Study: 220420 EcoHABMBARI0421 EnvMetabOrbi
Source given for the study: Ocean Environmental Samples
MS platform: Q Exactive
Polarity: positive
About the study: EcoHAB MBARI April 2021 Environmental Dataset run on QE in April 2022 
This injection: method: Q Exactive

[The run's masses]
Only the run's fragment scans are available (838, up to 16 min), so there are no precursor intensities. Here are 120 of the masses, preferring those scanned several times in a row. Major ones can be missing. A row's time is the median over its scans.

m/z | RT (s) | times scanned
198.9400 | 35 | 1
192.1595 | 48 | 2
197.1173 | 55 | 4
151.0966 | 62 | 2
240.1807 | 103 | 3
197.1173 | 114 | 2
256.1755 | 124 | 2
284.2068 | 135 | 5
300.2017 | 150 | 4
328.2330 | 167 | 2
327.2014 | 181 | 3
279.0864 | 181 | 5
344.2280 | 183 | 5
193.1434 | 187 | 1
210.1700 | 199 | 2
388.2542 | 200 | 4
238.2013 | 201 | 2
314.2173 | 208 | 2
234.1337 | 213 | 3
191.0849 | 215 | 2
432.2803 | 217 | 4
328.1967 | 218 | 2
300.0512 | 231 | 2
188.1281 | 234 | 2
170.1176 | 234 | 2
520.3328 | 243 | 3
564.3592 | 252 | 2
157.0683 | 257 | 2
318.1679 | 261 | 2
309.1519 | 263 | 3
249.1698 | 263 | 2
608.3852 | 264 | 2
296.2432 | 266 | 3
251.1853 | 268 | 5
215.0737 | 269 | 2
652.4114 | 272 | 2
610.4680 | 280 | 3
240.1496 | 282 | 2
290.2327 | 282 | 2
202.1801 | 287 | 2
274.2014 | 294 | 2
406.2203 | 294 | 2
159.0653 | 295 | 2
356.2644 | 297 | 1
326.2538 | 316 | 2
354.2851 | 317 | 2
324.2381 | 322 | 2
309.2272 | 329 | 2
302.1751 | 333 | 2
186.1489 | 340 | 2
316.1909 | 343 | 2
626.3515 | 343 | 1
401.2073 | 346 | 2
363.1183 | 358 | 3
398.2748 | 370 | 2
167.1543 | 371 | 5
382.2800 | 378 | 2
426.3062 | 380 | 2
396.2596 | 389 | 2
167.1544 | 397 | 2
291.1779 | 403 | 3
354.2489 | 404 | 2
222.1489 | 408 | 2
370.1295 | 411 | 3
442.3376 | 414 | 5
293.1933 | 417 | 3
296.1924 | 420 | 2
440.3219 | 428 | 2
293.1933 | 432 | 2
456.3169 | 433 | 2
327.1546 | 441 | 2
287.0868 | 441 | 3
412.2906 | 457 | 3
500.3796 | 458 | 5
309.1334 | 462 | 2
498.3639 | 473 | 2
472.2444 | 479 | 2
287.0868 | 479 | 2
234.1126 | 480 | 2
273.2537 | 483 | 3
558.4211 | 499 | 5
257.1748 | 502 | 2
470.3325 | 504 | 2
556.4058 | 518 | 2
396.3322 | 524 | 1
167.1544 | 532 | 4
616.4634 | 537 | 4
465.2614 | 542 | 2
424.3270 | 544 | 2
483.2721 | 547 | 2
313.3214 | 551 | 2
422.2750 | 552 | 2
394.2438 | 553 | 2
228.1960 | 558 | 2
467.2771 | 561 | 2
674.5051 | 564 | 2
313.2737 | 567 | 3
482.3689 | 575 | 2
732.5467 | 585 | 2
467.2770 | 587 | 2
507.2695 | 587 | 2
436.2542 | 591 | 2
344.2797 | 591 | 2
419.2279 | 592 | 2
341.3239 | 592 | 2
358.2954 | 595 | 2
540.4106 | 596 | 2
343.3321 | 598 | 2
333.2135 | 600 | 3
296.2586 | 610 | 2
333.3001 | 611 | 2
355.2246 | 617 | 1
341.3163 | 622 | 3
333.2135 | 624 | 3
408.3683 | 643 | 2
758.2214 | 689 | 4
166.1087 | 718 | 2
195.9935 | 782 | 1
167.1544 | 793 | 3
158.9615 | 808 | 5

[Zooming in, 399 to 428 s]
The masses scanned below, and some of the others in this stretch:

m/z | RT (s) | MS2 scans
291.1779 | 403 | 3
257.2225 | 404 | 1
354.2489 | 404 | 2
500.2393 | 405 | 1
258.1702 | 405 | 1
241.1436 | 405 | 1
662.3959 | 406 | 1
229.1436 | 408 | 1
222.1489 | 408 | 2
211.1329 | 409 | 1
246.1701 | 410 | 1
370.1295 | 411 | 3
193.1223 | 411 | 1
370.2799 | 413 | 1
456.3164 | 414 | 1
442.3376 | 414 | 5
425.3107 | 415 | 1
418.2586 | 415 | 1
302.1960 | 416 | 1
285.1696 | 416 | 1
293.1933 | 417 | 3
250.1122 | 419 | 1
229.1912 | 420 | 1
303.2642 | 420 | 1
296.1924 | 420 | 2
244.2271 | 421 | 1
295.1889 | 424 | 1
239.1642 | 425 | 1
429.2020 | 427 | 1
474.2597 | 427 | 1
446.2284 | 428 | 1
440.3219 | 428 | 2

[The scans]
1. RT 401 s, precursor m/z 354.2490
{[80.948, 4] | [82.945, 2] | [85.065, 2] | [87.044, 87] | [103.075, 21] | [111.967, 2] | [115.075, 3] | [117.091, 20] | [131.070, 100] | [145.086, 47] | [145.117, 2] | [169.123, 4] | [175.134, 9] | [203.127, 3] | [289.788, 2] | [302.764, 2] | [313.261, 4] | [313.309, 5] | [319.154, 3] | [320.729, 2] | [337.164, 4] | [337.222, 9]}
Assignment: Likely formula C16H32O7 ([M+NH4]+, ion C16H36NO7+).
Fragment ions: 337.222 C16H33O7+ loss of NH3 | 175.134 C9H19O3+ loss of C7H17NO4 | 169.123 C10H17O2+ | 145.086 C7H13O3+ | 131.070 C6H11O3+ | 117.091 C6H13O2+ | 103.075 C5H11O2+ | 87.044 C4H7O2+

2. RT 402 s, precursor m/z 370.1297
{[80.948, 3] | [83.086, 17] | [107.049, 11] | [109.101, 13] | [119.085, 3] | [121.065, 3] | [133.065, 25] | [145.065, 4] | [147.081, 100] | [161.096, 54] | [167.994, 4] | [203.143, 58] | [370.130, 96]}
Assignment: Small ions: 109.101 C8H13+, 107.049 C7H7O+, 83.086 C6H11+. Candidate ion formulas, none certain: C20H20NO6+, score 0.28; C21H24NOS2+, score 0.19. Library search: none.

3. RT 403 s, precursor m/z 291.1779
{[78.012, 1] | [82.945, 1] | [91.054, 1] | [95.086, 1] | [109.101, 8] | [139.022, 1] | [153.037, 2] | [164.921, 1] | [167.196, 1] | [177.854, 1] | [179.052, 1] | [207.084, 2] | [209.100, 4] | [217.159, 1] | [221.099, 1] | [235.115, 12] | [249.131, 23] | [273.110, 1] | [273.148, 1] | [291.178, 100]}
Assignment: Ion formula C18H27OS+; adduct and structure open.
Fragment ions: 291.178 C18H27OS+ (precursor) | 249.131 C15H21OS+ loss of C3H6 | 235.115 C14H19OS+ loss of C4H8 | 221.099 C13H17OS+ loss of C5H10 | 209.100 C12H17OS+ loss of C6H10 | 207.084 C12H15OS+ loss of C6H12 | 179.052 C10H11OS+ loss of C8H16 | 153.037 C8H9OS+ loss of C10H18 | 109.101 C8H13+ loss of C10H14OS

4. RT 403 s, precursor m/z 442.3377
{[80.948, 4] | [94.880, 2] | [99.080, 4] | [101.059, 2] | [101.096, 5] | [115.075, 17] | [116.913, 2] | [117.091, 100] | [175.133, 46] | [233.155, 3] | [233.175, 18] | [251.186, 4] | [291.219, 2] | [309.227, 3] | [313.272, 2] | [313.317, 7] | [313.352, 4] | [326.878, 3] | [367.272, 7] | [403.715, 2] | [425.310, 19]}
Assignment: [M+NH4]+ of C21H44O8, probably PPG (7), CC(O)COC(C)COC(C)COC(C)COC(C)COC(C)COC(C)CO. Class: Organooxygen compounds.
Ranked candidates for C21H44O8 [M+NH4]+: PPG (7), CC(O)COC(C)COC(C)COC(C)COC(C)COC(C)COC(C)CO: 0.75 | CC(O)COCC(C)OCC(C)OCC(C)OCC(C)OCC(C)OCC(C)O: 0.04 | other: 0.21
Fragment ions: 425.310 C21H45O8+ loss of NH3 | 233.175 C12H25O4+ | 175.133 C9H19O3+ | 117.091 C6H13O2+ | 115.075 C6H11O2+ | 101.096 C6H13O+

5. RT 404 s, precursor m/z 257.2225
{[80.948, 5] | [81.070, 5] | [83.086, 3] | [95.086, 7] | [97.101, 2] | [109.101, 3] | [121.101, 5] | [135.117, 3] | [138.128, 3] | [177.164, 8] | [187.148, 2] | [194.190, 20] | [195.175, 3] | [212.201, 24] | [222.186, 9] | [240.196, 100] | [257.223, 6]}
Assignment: Likely formula C14H28N2O2 ([M+H]+, ion C14H29N2O2+). Class: Fatty Acyls.
Ranked candidates: tetradecanediamide, NC(=O)CCCCCCCCCCCCC(N)=O as [M+H]+: 0.44 | 13-cyanotridecanoic acid, N#CCCCCCCCCCCCCC(=O)O as [M+NH4]+: 0.07 | other: 0.49
Fragment ions: 257.223 C14H29N2O2+ (precursor) | 240.196 C14H26NO2+ loss of NH3 | 222.186 C14H24NO+ loss of H2O + NH3 | 212.201 C13H26NO+ loss of CH3NO | 194.190 C13H24N+ loss of CH5NO2 | 177.164 C13H21+ | 121.101 C9H13+ | 95.086 C7H11+ loss of C7H18N2O2 | 81.070 C6H9+ loss of C8H20N2O2

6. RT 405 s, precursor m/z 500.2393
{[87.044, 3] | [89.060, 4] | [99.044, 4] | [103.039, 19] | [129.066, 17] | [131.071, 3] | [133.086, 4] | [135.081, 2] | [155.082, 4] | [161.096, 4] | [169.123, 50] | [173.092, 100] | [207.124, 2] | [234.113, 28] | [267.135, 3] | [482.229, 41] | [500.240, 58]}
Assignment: Best ion formula, uncertain: C26H34N3O7+.
Fragment ions: 500.240 C26H34N3O7+ (precursor) | 482.229 C26H32N3O6+ loss of H2O | 234.113 C13H16NO3+ | 173.092 C7H13N2O3+ | 169.123 C10H17O2+ | 155.082 C7H11N2O2+ | 129.066 C5H9N2O2+ | 103.039 C4H7O3+ | 99.044 C5H7O2+

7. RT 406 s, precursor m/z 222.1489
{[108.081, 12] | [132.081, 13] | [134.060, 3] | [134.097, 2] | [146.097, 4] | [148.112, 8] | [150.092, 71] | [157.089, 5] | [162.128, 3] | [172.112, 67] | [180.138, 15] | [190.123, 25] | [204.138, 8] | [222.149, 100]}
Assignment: Ion formula C13H20NO2+; adduct and structure open.
Fragment ions: 222.149 C13H20NO2+ (precursor) | 204.138 C13H18NO+ loss of H2O | 190.123 C12H16NO+ loss of CH4O | 180.138 C11H18NO+ loss of C2H2O | 172.112 C12H14N+ | 150.092 C9H12NO+ loss of C4H8O | 148.112 C10H14N+ loss of C3H6O2 | 146.097 C10H12N+ loss of C3H8O2 | 132.081 C9H10N+ loss of C4H10O2 | 108.081 C7H10N+ loss of C6H10O2

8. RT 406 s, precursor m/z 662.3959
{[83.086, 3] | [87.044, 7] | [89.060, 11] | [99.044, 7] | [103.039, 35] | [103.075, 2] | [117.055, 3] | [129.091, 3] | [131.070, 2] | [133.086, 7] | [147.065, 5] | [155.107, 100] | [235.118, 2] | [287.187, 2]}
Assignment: Candidate ion formulas, none certain: C29H60NO15+, score 0.77; C42H52N3O4+, score 0.21. Top candidate: [M+NH4]+ of C29H56O15. Under C29H60NO15+: assigned product ions: 155.107 C9H15O2+, 147.065 C6H11O4+, 133.086 C6H13O3+, 103.039 C4H7O3+, 99.044 C5H7O2+, 89.060 C4H9O2+, 87.044 C4H7O2+. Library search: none.

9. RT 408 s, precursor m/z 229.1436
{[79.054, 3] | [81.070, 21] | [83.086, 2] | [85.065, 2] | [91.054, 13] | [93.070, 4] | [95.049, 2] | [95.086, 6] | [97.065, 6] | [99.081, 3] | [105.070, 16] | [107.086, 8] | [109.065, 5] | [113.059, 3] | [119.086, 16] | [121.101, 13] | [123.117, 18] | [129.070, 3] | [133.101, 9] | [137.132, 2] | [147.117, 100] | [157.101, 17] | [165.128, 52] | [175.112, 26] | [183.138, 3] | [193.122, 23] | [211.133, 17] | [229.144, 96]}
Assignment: Level 3: C12H20O4 | [M+H]+ | FA 12:2;O2 or isomer. Compound class: fatty acid.
Fragment ions: 229.144 C12H21O4+ (precursor) | 193.122 C12H17O2+ loss of 2 H2O | 183.138 C11H19O2+ loss of CH2O2 | 175.112 C12H15O+ loss of 3 H2O | 165.128 C11H17O+ loss of CH2O2 + H2O | 157.101 C12H13+ | 147.117 C11H15+ | 137.132 C10H17+ loss of C2H4O4 | 133.101 C10H13+ | 129.070 C10H9+ | 123.117 C9H15+ loss of C3H6O4 | 121.101 C9H13+ loss of C3H8O4 | 119.086 C9H11+ | 113.059 C6H9O2+ loss of C6H12O2 | 109.065 C7H9O+ loss of C5H12O3 | 107.086 C8H11+ loss of C4H10O4 | 105.070 C8H9+ | 99.081 C6H11O+ loss of C6H10O3 | 97.065 C6H9O+ loss of C6H12O3 | 95.086 C7H11+ loss of C5H10O4 | 95.049 C6H7O+ loss of C6H14O3 | 93.070 C7H9+ loss of C5H12O4 | 91.054 C7H7+ | 85.065 C5H9O+ loss of C7H12O3 | 83.086 C6H11+ loss of C6H10O4 | 81.070 C6H9+ loss of C6H12O4 | 79.054 C6H7+ loss of C6H14O4

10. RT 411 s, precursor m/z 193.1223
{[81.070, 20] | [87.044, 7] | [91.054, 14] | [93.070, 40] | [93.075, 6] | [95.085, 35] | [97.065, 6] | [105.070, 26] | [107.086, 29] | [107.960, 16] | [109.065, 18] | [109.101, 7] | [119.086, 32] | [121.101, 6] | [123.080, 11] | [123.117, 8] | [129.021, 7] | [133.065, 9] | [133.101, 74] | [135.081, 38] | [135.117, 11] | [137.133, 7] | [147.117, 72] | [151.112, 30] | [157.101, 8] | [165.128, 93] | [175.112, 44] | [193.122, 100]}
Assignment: Elutes with scan 9, and together they fit one molecule, C12H20O4, as [M+H]+ there and [M+H-2H2O]+ here. So this ion is probably C12H17O2+.
Fragment ions: 193.122 C12H17O2+ (precursor) | 175.112 C12H15O+ loss of H2O | 165.128 C11H17O+ loss of CO | 157.101 C12H13+ loss of 2 H2O | 151.112 C10H15O+ loss of C2H2O | 147.117 C11H15+ loss of CH2O2 | 137.133 C10H17+ loss of C2O2 | 135.117 C10H15+ loss of C2H2O2 | 135.081 C9H11O+ loss of C3H6O | 133.101 C10H13+ loss of C2H4O2 | 133.065 C9H9O+ loss of C3H8O | 123.117 C9H15+ loss of C3H2O2 | 123.080 C8H11O+ loss of C4H6O | 121.101 C9H13+ loss of C3H4O2 | 119.086 C9H11+ loss of C3H6O2 | 109.101 C8H13+ loss of C4H4O2 | 109.065 C7H9O+ loss of C5H8O | 107.086 C8H11+ loss of C4H6O2 | 105.070 C8H9+ loss of C4H8O2 | 97.065 C6H9O+ loss of C6H8O | 95.085 C7H11+ loss of C5H6O2 | 93.070 C7H9+ loss of C5H8O2 | 91.054 C7H7+ loss of C5H10O2 | 87.044 C4H7O2+ loss of C8H10 | 81.070 C6H9+ loss of C6H8O2

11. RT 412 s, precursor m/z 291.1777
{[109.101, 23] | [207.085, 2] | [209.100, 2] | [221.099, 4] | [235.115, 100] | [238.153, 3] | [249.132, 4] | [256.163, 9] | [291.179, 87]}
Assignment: Best ion formula, uncertain: C18H27OS+.
Fragment ions: 291.179 C18H27OS+ (precursor) | 235.115 C14H19OS+ loss of C4H8 | 221.099 C13H17OS+ loss of C5H10 | 109.101 C8H13+ loss of C10H14OS

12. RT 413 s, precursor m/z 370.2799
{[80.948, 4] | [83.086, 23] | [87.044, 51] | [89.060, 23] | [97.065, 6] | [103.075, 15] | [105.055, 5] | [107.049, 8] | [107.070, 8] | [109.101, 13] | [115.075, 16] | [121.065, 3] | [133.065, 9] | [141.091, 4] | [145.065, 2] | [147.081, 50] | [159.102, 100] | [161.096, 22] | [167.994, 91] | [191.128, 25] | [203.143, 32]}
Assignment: Small ions: 159.102 C8H15O3+, 115.075 C6H11O2+, 109.101 C8H13+, 107.070 C4H11O3+, 107.049 C7H7O+, 103.075 C5H11O2+, 97.065 C6H9O+, 89.060 C4H9O2+, 87.044 C4H7O2+, 83.086 C6H11+. Commonly read as 89.060 (polyethylene glycol unit), though other structures fit. No formula scored well. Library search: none.

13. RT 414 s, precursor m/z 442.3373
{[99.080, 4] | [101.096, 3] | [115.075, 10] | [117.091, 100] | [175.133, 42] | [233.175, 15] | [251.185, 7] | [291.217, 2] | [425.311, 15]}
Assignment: [M+NH4]+ of C21H44O8, probably PPG (7), CC(O)COC(C)COC(C)COC(C)COC(C)COC(C)COC(C)CO.
Ranked candidates for C21H44O8 [M+NH4]+: PPG (7), CC(O)COC(C)COC(C)COC(C)COC(C)COC(C)COC(C)CO: 0.76 | CC(O)COCC(C)OCC(C)OCC(C)OCC(C)OCC(C)OCC(C)O: 0.04 | other: 0.20
Fragment ions: 425.311 C21H45O8+ loss of NH3 | 251.185 C12H27O5+ loss of C9H21NO3 | 233.175 C12H25O4+ | 175.133 C9H19O3+ | 117.091 C6H13O2+ | 115.075 C6H11O2+

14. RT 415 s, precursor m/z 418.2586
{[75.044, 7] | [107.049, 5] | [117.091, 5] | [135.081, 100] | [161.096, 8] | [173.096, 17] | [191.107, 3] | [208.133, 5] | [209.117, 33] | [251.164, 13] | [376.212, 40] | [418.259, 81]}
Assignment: Ion formula C24H36NO5+; adduct and structure open. Class: Benzene and substituted derivatives.
Fragment ions: 418.259 C24H36NO5+ (precursor) | 376.212 C21H30NO5+ loss of C3H6 | 251.164 C15H23O3+ loss of C9H13NO2 | 209.117 C12H17O3+ | 208.133 C12H18NO2+ | 173.096 C12H13O+ | 161.096 C11H13O+ | 135.081 C9H11O+ | 117.091 C6H13O2+ | 107.049 C7H7O+ | 75.044 C3H7O2+

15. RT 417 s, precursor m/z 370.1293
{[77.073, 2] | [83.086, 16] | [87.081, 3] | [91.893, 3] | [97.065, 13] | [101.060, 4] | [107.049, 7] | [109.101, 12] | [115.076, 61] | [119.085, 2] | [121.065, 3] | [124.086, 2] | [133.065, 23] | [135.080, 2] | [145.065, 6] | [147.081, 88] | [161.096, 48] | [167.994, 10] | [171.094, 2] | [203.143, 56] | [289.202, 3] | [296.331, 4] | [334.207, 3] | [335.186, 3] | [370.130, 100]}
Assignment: Small ions: 115.076 C6H11O2+, 109.101 C8H13+, 107.049 C7H7O+, 97.065 C6H9O+, 83.086 C6H11+. Candidate ion formulas, none certain: C20H20NO6+, score 0.46. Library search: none.

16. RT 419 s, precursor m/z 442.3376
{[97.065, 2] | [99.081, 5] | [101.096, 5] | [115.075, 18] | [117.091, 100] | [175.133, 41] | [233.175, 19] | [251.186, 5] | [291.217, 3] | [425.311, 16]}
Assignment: [M+NH4]+ of C21H44O8, probably PPG (7), CC(O)COC(C)COC(C)COC(C)COC(C)COC(C)COC(C)CO. Class: Organooxygen compounds.
Ranked candidates for C21H44O8 [M+NH4]+: PPG (7), CC(O)COC(C)COC(C)COC(C)COC(C)COC(C)COC(C)CO: 0.76 | CC(O)COCC(C)OCC(C)OCC(C)OCC(C)OCC(C)OCC(C)O: 0.04 | other: 0.20
Fragment ions: 425.311 C21H45O8+ loss of NH3 | 251.186 C12H27O5+ loss of C9H21NO3 | 233.175 C12H25O4+ | 175.133 C9H19O3+ | 117.091 C6H13O2+ | 115.075 C6H11O2+ | 101.096 C6H13O+ | 99.081 C6H11O+

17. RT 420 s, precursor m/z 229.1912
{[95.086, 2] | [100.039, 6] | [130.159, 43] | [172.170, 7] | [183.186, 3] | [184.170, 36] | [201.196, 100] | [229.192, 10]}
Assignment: Likely formula C12H24N2O2 ([M+H]+, ion C12H25N2O2+).
Fragment ions: 229.192 C12H25N2O2+ (precursor) | 201.196 C11H25N2O+ loss of CO | 184.170 C11H22NO+ loss of CH3NO | 172.170 C10H22NO+ loss of C2H3NO | 130.159 C8H20N+ loss of C4H5NO2 | 100.039 C4H6NO2+ loss of C8H19N

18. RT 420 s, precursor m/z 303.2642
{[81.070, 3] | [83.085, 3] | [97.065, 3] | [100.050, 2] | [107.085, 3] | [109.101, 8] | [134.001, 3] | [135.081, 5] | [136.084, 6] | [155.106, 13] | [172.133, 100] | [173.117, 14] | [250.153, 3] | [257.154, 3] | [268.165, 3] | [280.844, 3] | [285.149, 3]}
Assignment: Candidate ion formulas, none certain: C16H35N2O3+, score 0.78. Top candidate: [M+H]+ of C16H34N2O3. Under C16H35N2O3+: fragments: 173.117 C9H17O3+, 172.133 C9H18NO2+, 155.106 C9H15O2+, 135.081 C9H11O+, 109.101 C8H13+. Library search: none.

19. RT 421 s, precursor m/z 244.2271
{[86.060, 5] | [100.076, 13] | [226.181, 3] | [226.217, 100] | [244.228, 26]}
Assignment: Likely formula C14H29NO2 ([M+H]+, ion C14H30NO2+).
Fragment ions: 244.228 C14H30NO2+ (precursor) | 226.217 C14H28NO+ loss of H2O | 100.076 C5H10NO+ loss of C9H20O | 86.060 C4H8NO+ loss of C10H22O

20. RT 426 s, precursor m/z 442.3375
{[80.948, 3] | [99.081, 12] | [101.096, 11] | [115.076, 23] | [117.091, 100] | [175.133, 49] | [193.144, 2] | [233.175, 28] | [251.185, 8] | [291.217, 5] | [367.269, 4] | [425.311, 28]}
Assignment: [M+NH4]+ of C21H44O8, probably PPG (7), CC(O)COC(C)COC(C)COC(C)COC(C)COC(C)COC(C)CO. Class: Organooxygen compounds.
Ranked candidates for C21H44O8 [M+NH4]+: PPG (7), CC(O)COC(C)COC(C)COC(C)COC(C)COC(C)COC(C)CO: 0.76 | CC(O)COCC(C)OCC(C)OCC(C)OCC(C)OCC(C)OCC(C)O: 0.04 | other: 0.20
Fragment ions: 425.311 C21H45O8+ loss of NH3 | 367.269 C18H39O7+ loss of C3H9NO | 251.185 C12H27O5+ loss of C9H21NO3 | 233.175 C12H25O4+ | 175.133 C9H19O3+ | 117.091 C6H13O2+ | 115.076 C6H11O2+ | 101.096 C6H13O+ | 99.081 C6H11O+

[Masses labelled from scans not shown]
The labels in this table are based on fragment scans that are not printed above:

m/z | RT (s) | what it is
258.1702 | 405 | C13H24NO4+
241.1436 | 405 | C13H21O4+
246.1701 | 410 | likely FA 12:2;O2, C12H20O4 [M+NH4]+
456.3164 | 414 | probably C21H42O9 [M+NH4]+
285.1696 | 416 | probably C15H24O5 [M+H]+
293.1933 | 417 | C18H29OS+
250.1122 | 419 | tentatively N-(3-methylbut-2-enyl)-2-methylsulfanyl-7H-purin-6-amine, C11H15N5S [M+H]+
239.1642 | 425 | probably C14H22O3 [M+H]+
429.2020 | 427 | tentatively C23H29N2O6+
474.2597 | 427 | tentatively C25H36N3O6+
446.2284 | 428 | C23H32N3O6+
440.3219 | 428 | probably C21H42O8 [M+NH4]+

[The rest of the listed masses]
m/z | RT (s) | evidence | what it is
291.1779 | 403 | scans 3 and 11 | C18H27OS+
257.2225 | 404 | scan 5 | probably C14H28N2O2 [M+H]+
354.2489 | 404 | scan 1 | probably C16H32O7 [M+NH4]+
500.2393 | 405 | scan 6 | tentatively C26H34N3O7+
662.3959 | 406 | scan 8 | unknown
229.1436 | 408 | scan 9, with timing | probably [M+H]+ of the molecule that gives 246.1701 (likely FA 12:2;O2)
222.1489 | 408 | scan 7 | C13H20NO2+
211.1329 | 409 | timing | probably [M+H-H2O]+ of the molecule that gives 246.1701 (likely FA 12:2;O2)
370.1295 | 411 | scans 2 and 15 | unknown
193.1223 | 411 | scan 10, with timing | probably [M+H-2H2O]+ of the molecule that gives 246.1701 (likely FA 12:2;O2)
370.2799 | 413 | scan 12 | unknown
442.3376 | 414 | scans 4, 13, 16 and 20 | likely PPG (7), C21H44O8 [M+NH4]+, usually a lab contaminant
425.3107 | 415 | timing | probably [M+H]+ of the molecule that gives 442.3376 (likely PPG (7)), usually a lab contaminant
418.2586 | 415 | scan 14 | C24H36NO5+
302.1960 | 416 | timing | probably [M+NH4]+ of the molecule that gives 285.1696 (C15H24O5)
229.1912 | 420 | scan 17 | probably C12H24N2O2 [M+H]+
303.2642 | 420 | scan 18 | unknown
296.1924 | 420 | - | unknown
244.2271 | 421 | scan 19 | probably C14H29NO2 [M+H]+
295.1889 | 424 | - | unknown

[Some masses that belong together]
- At 410 s, 4 masses probably come from one molecule, likely FA 12:2;O2 (C12H20O4): 246.1701 [M+NH4]+, 229.1436 [M+H]+, 211.1329 [M+H-H2O]+ and 193.1223 [M+H-2H2O]+.
- At 414 s, 2 masses probably come from one molecule, likely PPG (7) (C21H44O8), usually a lab contaminant: 442.3376 [M+NH4]+ and 425.3107 [M+H]+.
- At 416 s, 2 masses probably come from one molecule, C15H24O5: 285.1696 [M+H]+ and 302.1960 [M+NH4]+.